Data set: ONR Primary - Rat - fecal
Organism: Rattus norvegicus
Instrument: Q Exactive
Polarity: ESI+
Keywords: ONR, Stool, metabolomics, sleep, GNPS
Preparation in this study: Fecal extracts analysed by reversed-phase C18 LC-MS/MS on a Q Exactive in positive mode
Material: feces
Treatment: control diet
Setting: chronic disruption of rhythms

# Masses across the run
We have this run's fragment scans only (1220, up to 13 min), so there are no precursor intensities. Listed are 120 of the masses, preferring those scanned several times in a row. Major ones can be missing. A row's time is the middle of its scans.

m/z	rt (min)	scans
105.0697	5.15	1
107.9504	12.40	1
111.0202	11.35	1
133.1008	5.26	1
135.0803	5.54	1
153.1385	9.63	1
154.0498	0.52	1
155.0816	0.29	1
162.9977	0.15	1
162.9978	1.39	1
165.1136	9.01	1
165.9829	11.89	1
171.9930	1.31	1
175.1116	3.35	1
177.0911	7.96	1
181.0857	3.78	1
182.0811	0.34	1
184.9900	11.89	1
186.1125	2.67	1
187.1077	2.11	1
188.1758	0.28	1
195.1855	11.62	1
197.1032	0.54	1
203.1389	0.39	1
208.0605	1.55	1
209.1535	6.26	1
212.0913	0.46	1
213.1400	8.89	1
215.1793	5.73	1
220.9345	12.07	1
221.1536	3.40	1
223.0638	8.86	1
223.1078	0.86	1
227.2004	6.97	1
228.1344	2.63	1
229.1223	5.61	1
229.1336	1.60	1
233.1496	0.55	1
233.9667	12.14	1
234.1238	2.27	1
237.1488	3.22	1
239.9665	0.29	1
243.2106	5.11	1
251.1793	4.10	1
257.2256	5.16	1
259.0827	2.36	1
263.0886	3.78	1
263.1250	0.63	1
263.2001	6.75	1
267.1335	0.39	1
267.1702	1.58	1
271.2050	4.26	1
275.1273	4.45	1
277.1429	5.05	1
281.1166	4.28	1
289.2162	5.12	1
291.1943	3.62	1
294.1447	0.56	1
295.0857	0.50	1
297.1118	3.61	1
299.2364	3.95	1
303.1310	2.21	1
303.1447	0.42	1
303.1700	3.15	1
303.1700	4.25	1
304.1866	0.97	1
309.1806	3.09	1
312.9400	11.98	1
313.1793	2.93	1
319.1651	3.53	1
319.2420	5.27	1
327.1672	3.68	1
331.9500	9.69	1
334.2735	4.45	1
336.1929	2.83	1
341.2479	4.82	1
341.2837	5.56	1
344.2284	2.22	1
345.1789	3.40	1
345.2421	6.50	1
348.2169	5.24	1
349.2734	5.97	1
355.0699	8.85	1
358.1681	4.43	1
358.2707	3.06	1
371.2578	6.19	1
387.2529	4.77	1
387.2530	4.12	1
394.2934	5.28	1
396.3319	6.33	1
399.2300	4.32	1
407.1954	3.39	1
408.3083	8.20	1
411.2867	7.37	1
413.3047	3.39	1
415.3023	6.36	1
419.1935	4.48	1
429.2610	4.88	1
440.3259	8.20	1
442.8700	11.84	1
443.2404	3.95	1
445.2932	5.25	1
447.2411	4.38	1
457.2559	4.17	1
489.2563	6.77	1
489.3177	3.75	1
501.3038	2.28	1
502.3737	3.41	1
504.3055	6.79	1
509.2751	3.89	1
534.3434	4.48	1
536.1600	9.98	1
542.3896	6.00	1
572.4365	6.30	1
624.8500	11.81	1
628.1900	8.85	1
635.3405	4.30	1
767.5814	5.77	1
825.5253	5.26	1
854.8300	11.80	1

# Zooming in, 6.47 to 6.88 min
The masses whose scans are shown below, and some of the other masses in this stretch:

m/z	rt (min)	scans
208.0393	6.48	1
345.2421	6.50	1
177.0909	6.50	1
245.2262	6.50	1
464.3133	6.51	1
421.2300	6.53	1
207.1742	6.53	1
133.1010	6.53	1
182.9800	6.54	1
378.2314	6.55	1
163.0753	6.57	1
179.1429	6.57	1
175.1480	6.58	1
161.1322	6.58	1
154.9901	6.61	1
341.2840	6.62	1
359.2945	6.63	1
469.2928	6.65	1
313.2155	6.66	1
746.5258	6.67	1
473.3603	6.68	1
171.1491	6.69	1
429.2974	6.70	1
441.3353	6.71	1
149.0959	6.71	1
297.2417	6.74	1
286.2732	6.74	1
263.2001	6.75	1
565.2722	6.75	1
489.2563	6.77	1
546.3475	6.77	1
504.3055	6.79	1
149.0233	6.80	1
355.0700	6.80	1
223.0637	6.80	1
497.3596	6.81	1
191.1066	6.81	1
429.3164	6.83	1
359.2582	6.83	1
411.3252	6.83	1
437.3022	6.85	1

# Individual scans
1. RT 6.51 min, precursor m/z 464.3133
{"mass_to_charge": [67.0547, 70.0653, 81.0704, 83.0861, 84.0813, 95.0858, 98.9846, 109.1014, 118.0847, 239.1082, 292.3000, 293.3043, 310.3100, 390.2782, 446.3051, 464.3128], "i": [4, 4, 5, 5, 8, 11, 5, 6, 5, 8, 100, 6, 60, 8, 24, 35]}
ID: Likely formula C23H46NO6P ([M+H]+, ion C23H47NO6P+). Confidence 0.97. Class: Glycerophospholipids.
Possible structures for C23H46NO6P [M+H]+ (probability):
CCCCCC=CCC=CCCCCCCCCNCCOP(=O)(O)OCC(O)CO (in silico) (0.13)
something else (0.87)
Peaks:
m/z 464.3128 C23H47NO6P+ precursor
m/z 446.3051 C23H45NO5P+
m/z 390.2782 C20H41NO4P+
m/z 310.3100 C20H40NO+
m/z 292.3000 C20H38N+
m/z 109.1014 C8H13+
m/z 98.9846 H4O4P+
m/z 95.0858 C7H11+
m/z 84.0813 C5H10N+
m/z 83.0861 C6H11+
m/z 81.0704 C6H9+

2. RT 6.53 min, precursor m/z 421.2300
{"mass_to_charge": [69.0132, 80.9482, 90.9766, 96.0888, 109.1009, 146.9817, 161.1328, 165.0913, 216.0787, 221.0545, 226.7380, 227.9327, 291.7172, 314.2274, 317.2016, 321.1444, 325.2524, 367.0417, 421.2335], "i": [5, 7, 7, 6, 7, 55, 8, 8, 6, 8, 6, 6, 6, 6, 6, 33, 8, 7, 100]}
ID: [M+Na]+ of C18H39O7P; probably Tri(butoxyethyl)phosphate, CCCCOCCOP(=O)(OCCOCCCC)OCCOCCCC or a near isomer. Confidence 0.84. Class: Organic phosphoric acids and derivatives. A better scan would help confirm this.
Possible structures for C18H39O7P [M+Na]+ (probability):
Tri(butoxyethyl)phosphate, CCCCOCCOP(=O)(OCCOCCCC)OCCOCCCC (0.57)
something else (0.43)
Peaks:
m/z 421.2335 C18H39NaO7P+ precursor
m/z 321.1444 C12H27NaO6P+
m/z 221.0545 C6H15NaO5P+
m/z 165.0913 C10H13O2+
m/z 161.1328 C12H17+
m/z 146.9817 C2H5NaO4P+
m/z 109.1009 C8H13+

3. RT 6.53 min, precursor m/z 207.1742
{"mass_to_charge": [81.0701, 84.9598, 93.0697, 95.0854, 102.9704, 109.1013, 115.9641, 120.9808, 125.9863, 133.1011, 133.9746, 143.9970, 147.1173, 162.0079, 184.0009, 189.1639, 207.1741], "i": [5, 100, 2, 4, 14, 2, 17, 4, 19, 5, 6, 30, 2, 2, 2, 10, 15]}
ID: Ion formula C14H23O+; adduct and structure open. Some main peaks are unassigned, so the spectrum may be mixed.

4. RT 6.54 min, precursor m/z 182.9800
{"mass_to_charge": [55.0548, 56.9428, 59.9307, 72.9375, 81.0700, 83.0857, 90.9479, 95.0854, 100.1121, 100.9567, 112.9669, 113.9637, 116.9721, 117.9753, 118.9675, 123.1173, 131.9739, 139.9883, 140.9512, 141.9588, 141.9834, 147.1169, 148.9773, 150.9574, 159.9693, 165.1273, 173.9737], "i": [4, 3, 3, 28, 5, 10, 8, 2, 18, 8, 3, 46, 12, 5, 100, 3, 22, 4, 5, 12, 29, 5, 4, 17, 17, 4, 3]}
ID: Likely inorganic or metal-containing ion. Confidence 0.80.

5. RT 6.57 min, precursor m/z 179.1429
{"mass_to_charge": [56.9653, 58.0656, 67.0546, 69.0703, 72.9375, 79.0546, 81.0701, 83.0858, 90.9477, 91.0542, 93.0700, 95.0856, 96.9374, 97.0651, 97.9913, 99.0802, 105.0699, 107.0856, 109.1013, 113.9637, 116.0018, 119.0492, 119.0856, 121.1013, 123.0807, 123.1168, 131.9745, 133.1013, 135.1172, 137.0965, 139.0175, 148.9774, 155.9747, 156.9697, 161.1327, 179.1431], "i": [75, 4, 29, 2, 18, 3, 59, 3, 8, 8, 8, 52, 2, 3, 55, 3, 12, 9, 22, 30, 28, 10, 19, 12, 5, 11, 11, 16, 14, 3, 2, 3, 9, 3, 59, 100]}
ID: Ion formula C12H19O+; adduct and structure open. Confidence 0.99.
Possible structures for C12H18O [M+H]+ (probability):
2-cyclohexylidenecyclohexan-1-one, O=C1CCCCC1=C1CCCCC1 (0.31)
dodeca-2,4,6-trienal, CCCCCC=CC=CC=CC=O (0.05)
something else (0.64)
Peaks:
m/z 179.1431 C12H19O+ precursor
m/z 161.1327 C12H17+
m/z 135.1172 C10H15+
m/z 133.1013 C10H13+
m/z 123.1168 C9H15+
m/z 123.0807 C8H11O+
m/z 121.1013 C9H13+
m/z 119.0856 C9H11+
m/z 109.1013 C8H13+
m/z 107.0856 C8H11+
m/z 105.0699 C8H9+
m/z 97.0651 C6H9O+
m/z 95.0856 C7H11+
m/z 93.0700 C7H9+
m/z 91.0542 C7H7+
m/z 81.0701 C6H9+
m/z 79.0546 C6H7+
m/z 67.0546 C5H7+

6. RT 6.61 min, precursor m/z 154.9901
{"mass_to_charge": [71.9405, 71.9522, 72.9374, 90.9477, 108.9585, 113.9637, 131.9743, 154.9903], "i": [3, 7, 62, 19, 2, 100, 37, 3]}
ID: Likely inorganic or metal-containing ion. Confidence 0.80.

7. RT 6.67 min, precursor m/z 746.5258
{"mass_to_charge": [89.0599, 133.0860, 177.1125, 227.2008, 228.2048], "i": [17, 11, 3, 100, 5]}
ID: [M+NH4]+ of C36H72O14; probably CCCCCCCCCCCC(=O)OCCOCCOCCOCCOCCOCCOCCOCCOCCOCCOCCOCCO or a near isomer. Confidence 0.71. Class: Fatty Acyls.
Peaks:
m/z 227.2008 C14H27O2+
m/z 133.0860 C6H13O3+
m/z 89.0599 C4H9O2+

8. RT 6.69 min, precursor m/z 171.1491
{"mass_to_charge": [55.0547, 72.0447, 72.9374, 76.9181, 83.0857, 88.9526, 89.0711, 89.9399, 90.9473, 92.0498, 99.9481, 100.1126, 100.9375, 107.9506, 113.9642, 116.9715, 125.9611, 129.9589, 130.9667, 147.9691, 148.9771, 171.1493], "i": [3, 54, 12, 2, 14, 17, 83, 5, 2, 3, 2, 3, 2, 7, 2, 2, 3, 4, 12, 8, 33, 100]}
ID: [M+H]+ of C9H18N2O; best candidate, uncertain: 3-Cyclohexyl-1,1-dimethylurea, CN(C)C(=O)NC1CCCCC1. Confidence 0.58.
Possible structures for C9H18N2O [M+H]+ (probability):
3-Cyclohexyl-1,1-dimethylurea, CN(C)C(=O)NC1CCCCC1 (0.58)
something else (0.42)
Peaks:
m/z 171.1493 C9H19N2O+ precursor
m/z 89.0711 C3H9N2O+
m/z 83.0857 C6H11+
m/z 72.0447 C3H6NO+

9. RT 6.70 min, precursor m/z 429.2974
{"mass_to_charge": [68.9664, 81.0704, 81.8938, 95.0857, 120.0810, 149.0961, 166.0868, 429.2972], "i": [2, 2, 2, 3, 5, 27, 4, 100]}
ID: By mass alone: 166.0868 C9H12NO2+, 149.0961 C10H13O+, 120.0810 C8H10N+, 95.0857 C7H11+, 81.0704 C6H9+. Often a marker: 120.0810 (phenylalanine immonium); isomers are possible.

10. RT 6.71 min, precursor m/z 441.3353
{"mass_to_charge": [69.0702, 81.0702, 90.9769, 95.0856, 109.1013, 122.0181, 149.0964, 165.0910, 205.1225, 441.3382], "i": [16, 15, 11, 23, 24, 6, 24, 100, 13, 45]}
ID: Tentatively 13'-hydroxy-alpha-tocotrienol, CC(=CCCC(C)=CCCC(C)=CCCC1(C)CCc2c(C)c(O)c(C)c(C)c2O1)CO or a related isomer (C29H44O3, [M+H]+). Confidence 0.51. Class: Prenol lipids.
Possible structures for C29H44O3 [M+H]+ (probability):
13'-hydroxy-alpha-tocotrienol, CC(=CCCC(C)=CCCC(C)=CCCC1(C)CCc2c(C)c(O)c(C)c(C)c2O1)CO (0.31)
Vatiquinone, CC(C)=CCCC(C)=CCCC(C)=CCCC(C)(O)CCC1=C(C)C(=O)C(C)=C(C)C1=O (0.06)
something else (0.63)
Peaks:
m/z 441.3382 C29H45O3+ precursor
m/z 205.1225 C13H17O2+
m/z 165.0910 C10H13O2+
m/z 149.0964 C10H13O+
m/z 109.1013 C8H13+
m/z 95.0856 C7H11+
m/z 81.0702 C6H9+
m/z 69.0702 C5H9+

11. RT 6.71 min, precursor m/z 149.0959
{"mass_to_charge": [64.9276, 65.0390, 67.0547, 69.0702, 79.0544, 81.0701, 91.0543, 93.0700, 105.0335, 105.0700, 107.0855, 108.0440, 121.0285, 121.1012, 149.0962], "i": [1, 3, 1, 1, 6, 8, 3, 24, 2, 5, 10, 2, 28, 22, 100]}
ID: Ion formula C10H13O+; adduct and structure open. Confidence 1.00.
Peaks:
m/z 149.0962 C10H13O+ precursor
m/z 121.1012 C9H13+
m/z 107.0855 C8H11+
m/z 105.0700 C8H9+
m/z 105.0335 C7H5O+
m/z 93.0700 C7H9+
m/z 91.0543 C7H7+
m/z 81.0701 C6H9+
m/z 79.0544 C6H7+
m/z 69.0702 C5H9+
m/z 67.0547 C5H7+
m/z 65.0390 C5H5+

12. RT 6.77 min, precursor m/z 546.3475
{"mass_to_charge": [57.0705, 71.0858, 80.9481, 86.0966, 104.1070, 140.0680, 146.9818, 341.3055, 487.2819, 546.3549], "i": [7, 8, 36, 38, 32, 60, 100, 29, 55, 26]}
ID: By mass alone: 104.1070 C5H14NO+, 86.0966 C5H12N+, 71.0858 C5H11+, 57.0705 C4H9+. Often a marker: 104.1070 (choline), 86.0966 (leucine or isoleucine immonium); isomers are possible.

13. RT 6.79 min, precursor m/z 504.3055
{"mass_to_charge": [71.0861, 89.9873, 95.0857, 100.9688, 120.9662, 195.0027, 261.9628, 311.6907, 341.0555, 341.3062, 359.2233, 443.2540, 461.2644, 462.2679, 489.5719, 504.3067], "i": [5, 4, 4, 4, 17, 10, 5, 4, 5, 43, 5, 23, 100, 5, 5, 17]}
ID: Lipid LPE 18:0 (C23H48NO7P, [M+Na]+), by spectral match. Class: lysophosphatidylethanolamine.
Peaks:
m/z 504.3067 C23H48NNaO7P+ precursor
m/z 461.2644 C21H43NaO7P+
m/z 443.2540 C21H41NaO6P+
m/z 341.3062 C21H41O3+
m/z 195.0027 C3H9NaO6P+

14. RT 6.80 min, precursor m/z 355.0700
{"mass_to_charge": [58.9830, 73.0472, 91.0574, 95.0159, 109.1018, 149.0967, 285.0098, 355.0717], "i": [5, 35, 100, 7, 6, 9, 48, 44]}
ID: Likely siloxane background ion. Confidence 0.95.

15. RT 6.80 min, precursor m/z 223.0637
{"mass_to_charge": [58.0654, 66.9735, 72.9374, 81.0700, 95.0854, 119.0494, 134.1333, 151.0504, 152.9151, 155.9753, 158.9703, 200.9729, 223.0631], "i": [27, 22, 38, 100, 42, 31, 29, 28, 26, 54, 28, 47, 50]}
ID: Likely inorganic or metal-containing ion. A better scan would help confirm this. Confidence 0.78.

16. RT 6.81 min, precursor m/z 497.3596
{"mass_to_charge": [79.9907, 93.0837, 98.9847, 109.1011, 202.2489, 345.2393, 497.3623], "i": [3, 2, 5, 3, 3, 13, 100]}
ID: [M+Na]+ of C30H50O4; best candidate, uncertain: Bryodulcosigenin, CC(CCC(O)C(C)(C)O)C1CCC2(C)C3CC=C4C(CCC(O)C4(C)C)C3(C)C(=O)CC12C. Confidence 0.54.
Possible structures for C30H50O4 [M+Na]+ (probability):
Bryodulcosigenin, CC(CCC(O)C(C)(C)O)C1CCC2(C)C3CC=C4C(CCC(O)C4(C)C)C3(C)C(=O)CC12C (0.54)
something else (0.46)
Peaks:
m/z 497.3623 C30H50NaO4+ precursor
m/z 345.2393 C20H34NaO3+
m/z 109.1011 C8H13+

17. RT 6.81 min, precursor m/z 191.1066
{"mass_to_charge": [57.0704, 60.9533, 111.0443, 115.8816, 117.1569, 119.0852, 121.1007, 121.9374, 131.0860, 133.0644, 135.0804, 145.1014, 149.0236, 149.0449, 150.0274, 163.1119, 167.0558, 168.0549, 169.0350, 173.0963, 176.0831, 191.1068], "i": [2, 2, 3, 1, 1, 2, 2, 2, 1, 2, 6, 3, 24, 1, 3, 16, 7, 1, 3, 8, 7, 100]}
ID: Ion formula C12H15O2+; adduct and structure open. A better scan would help confirm this. Confidence 0.98.
Possible structures for C12H14O2 [M+H]+ (probability):
Precocene I, COc1ccc2c(c1)OC(C)(C)C=C2 (0.12)
something else (0.88)
Peaks:
m/z 191.1068 C12H15O2+ precursor
m/z 176.0831 C11H12O2+•
m/z 173.0963 C12H13O+
m/z 163.1119 C11H15O+
m/z 145.1014 C11H13+
m/z 135.0804 C9H11O+
m/z 133.0644 C9H9O+
m/z 131.0860 C10H11+
m/z 121.1007 C9H13+
m/z 119.0852 C9H11+
m/z 111.0443 C6H7O2+
m/z 57.0704 C4H9+

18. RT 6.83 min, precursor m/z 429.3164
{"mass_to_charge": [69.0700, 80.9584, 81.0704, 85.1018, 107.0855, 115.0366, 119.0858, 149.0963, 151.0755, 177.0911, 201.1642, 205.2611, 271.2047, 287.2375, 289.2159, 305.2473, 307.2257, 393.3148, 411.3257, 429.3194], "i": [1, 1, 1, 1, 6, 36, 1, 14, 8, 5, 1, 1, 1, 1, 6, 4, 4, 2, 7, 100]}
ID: Tentative composition C22H46NaO6+. A better scan would help confirm this. Confidence 0.88.
Peaks:
m/z 429.3194 C22H46NaO6+ precursor
m/z 305.2473 C20H33O2+
m/z 151.0755 C9H11O2+
m/z 149.0963 C10H13O+
m/z 115.0366 C3H8NaO3+
m/z 107.0855 C8H11+
m/z 81.0704 C6H9+

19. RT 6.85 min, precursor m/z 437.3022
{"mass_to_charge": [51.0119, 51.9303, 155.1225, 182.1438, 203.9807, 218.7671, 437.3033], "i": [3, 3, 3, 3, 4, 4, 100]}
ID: Ion formula C27H42NaO3+; adduct and structure open. This ion alone may not settle the call.

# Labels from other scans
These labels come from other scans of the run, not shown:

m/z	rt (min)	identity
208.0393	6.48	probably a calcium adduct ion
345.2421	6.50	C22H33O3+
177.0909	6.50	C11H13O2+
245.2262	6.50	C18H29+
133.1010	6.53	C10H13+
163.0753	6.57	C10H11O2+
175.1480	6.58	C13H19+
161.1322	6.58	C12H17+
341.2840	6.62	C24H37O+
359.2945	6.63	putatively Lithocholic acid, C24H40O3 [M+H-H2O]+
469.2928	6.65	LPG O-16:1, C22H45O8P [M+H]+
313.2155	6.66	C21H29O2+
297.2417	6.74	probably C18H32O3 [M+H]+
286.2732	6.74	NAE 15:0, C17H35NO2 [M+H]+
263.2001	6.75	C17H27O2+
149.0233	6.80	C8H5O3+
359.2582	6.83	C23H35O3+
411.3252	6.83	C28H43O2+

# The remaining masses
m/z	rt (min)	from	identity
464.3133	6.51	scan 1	probably C23H46NO6P [M+H]+
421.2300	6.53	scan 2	likely Tri(butoxyethyl)phosphate or an isomer, C18H39O7P [M+Na]+, usually a lab contaminant
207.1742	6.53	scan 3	probably C14H23O+ (the spectrum may be mixed)
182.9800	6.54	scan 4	probably an inorganic or metal-containing ion
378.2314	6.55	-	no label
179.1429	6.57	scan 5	C12H19O+
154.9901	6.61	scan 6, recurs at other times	probably an inorganic or metal-containing ion (perhaps background, or a peak's tail)
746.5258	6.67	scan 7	likely CCCCCCCCCCCC(=O)OCCOCCOCCOCCOCCOCCOCCOCCOCCOCCOCCOCCO or an isomer, C36H72O14 [M+NH4]+, usually a lab contaminant
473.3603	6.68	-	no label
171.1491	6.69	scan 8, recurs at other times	tentatively 3-Cyclohexyl-1,1-dimethylurea, C9H18N2O [M+H]+ (perhaps background, or a peak's tail)
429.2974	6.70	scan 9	no label
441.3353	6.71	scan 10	tentatively 13'-hydroxy-alpha-tocotrienol or an isomer, C29H44O3 [M+H]+
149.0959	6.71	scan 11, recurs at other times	C10H13O+ (perhaps background, or a peak's tail)
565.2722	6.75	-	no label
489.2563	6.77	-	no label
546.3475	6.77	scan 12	no label
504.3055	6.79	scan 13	putatively LPE 18:0, C23H48NO7P [M+Na]+
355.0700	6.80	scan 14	probably a siloxane background ion
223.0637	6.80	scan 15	probably an inorganic or metal-containing ion
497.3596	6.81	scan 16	tentatively Bryodulcosigenin, C30H50O4 [M+Na]+
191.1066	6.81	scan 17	probably C12H15O2+
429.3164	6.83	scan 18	tentatively C22H46NaO6+
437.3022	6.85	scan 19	probably C27H42NaO3+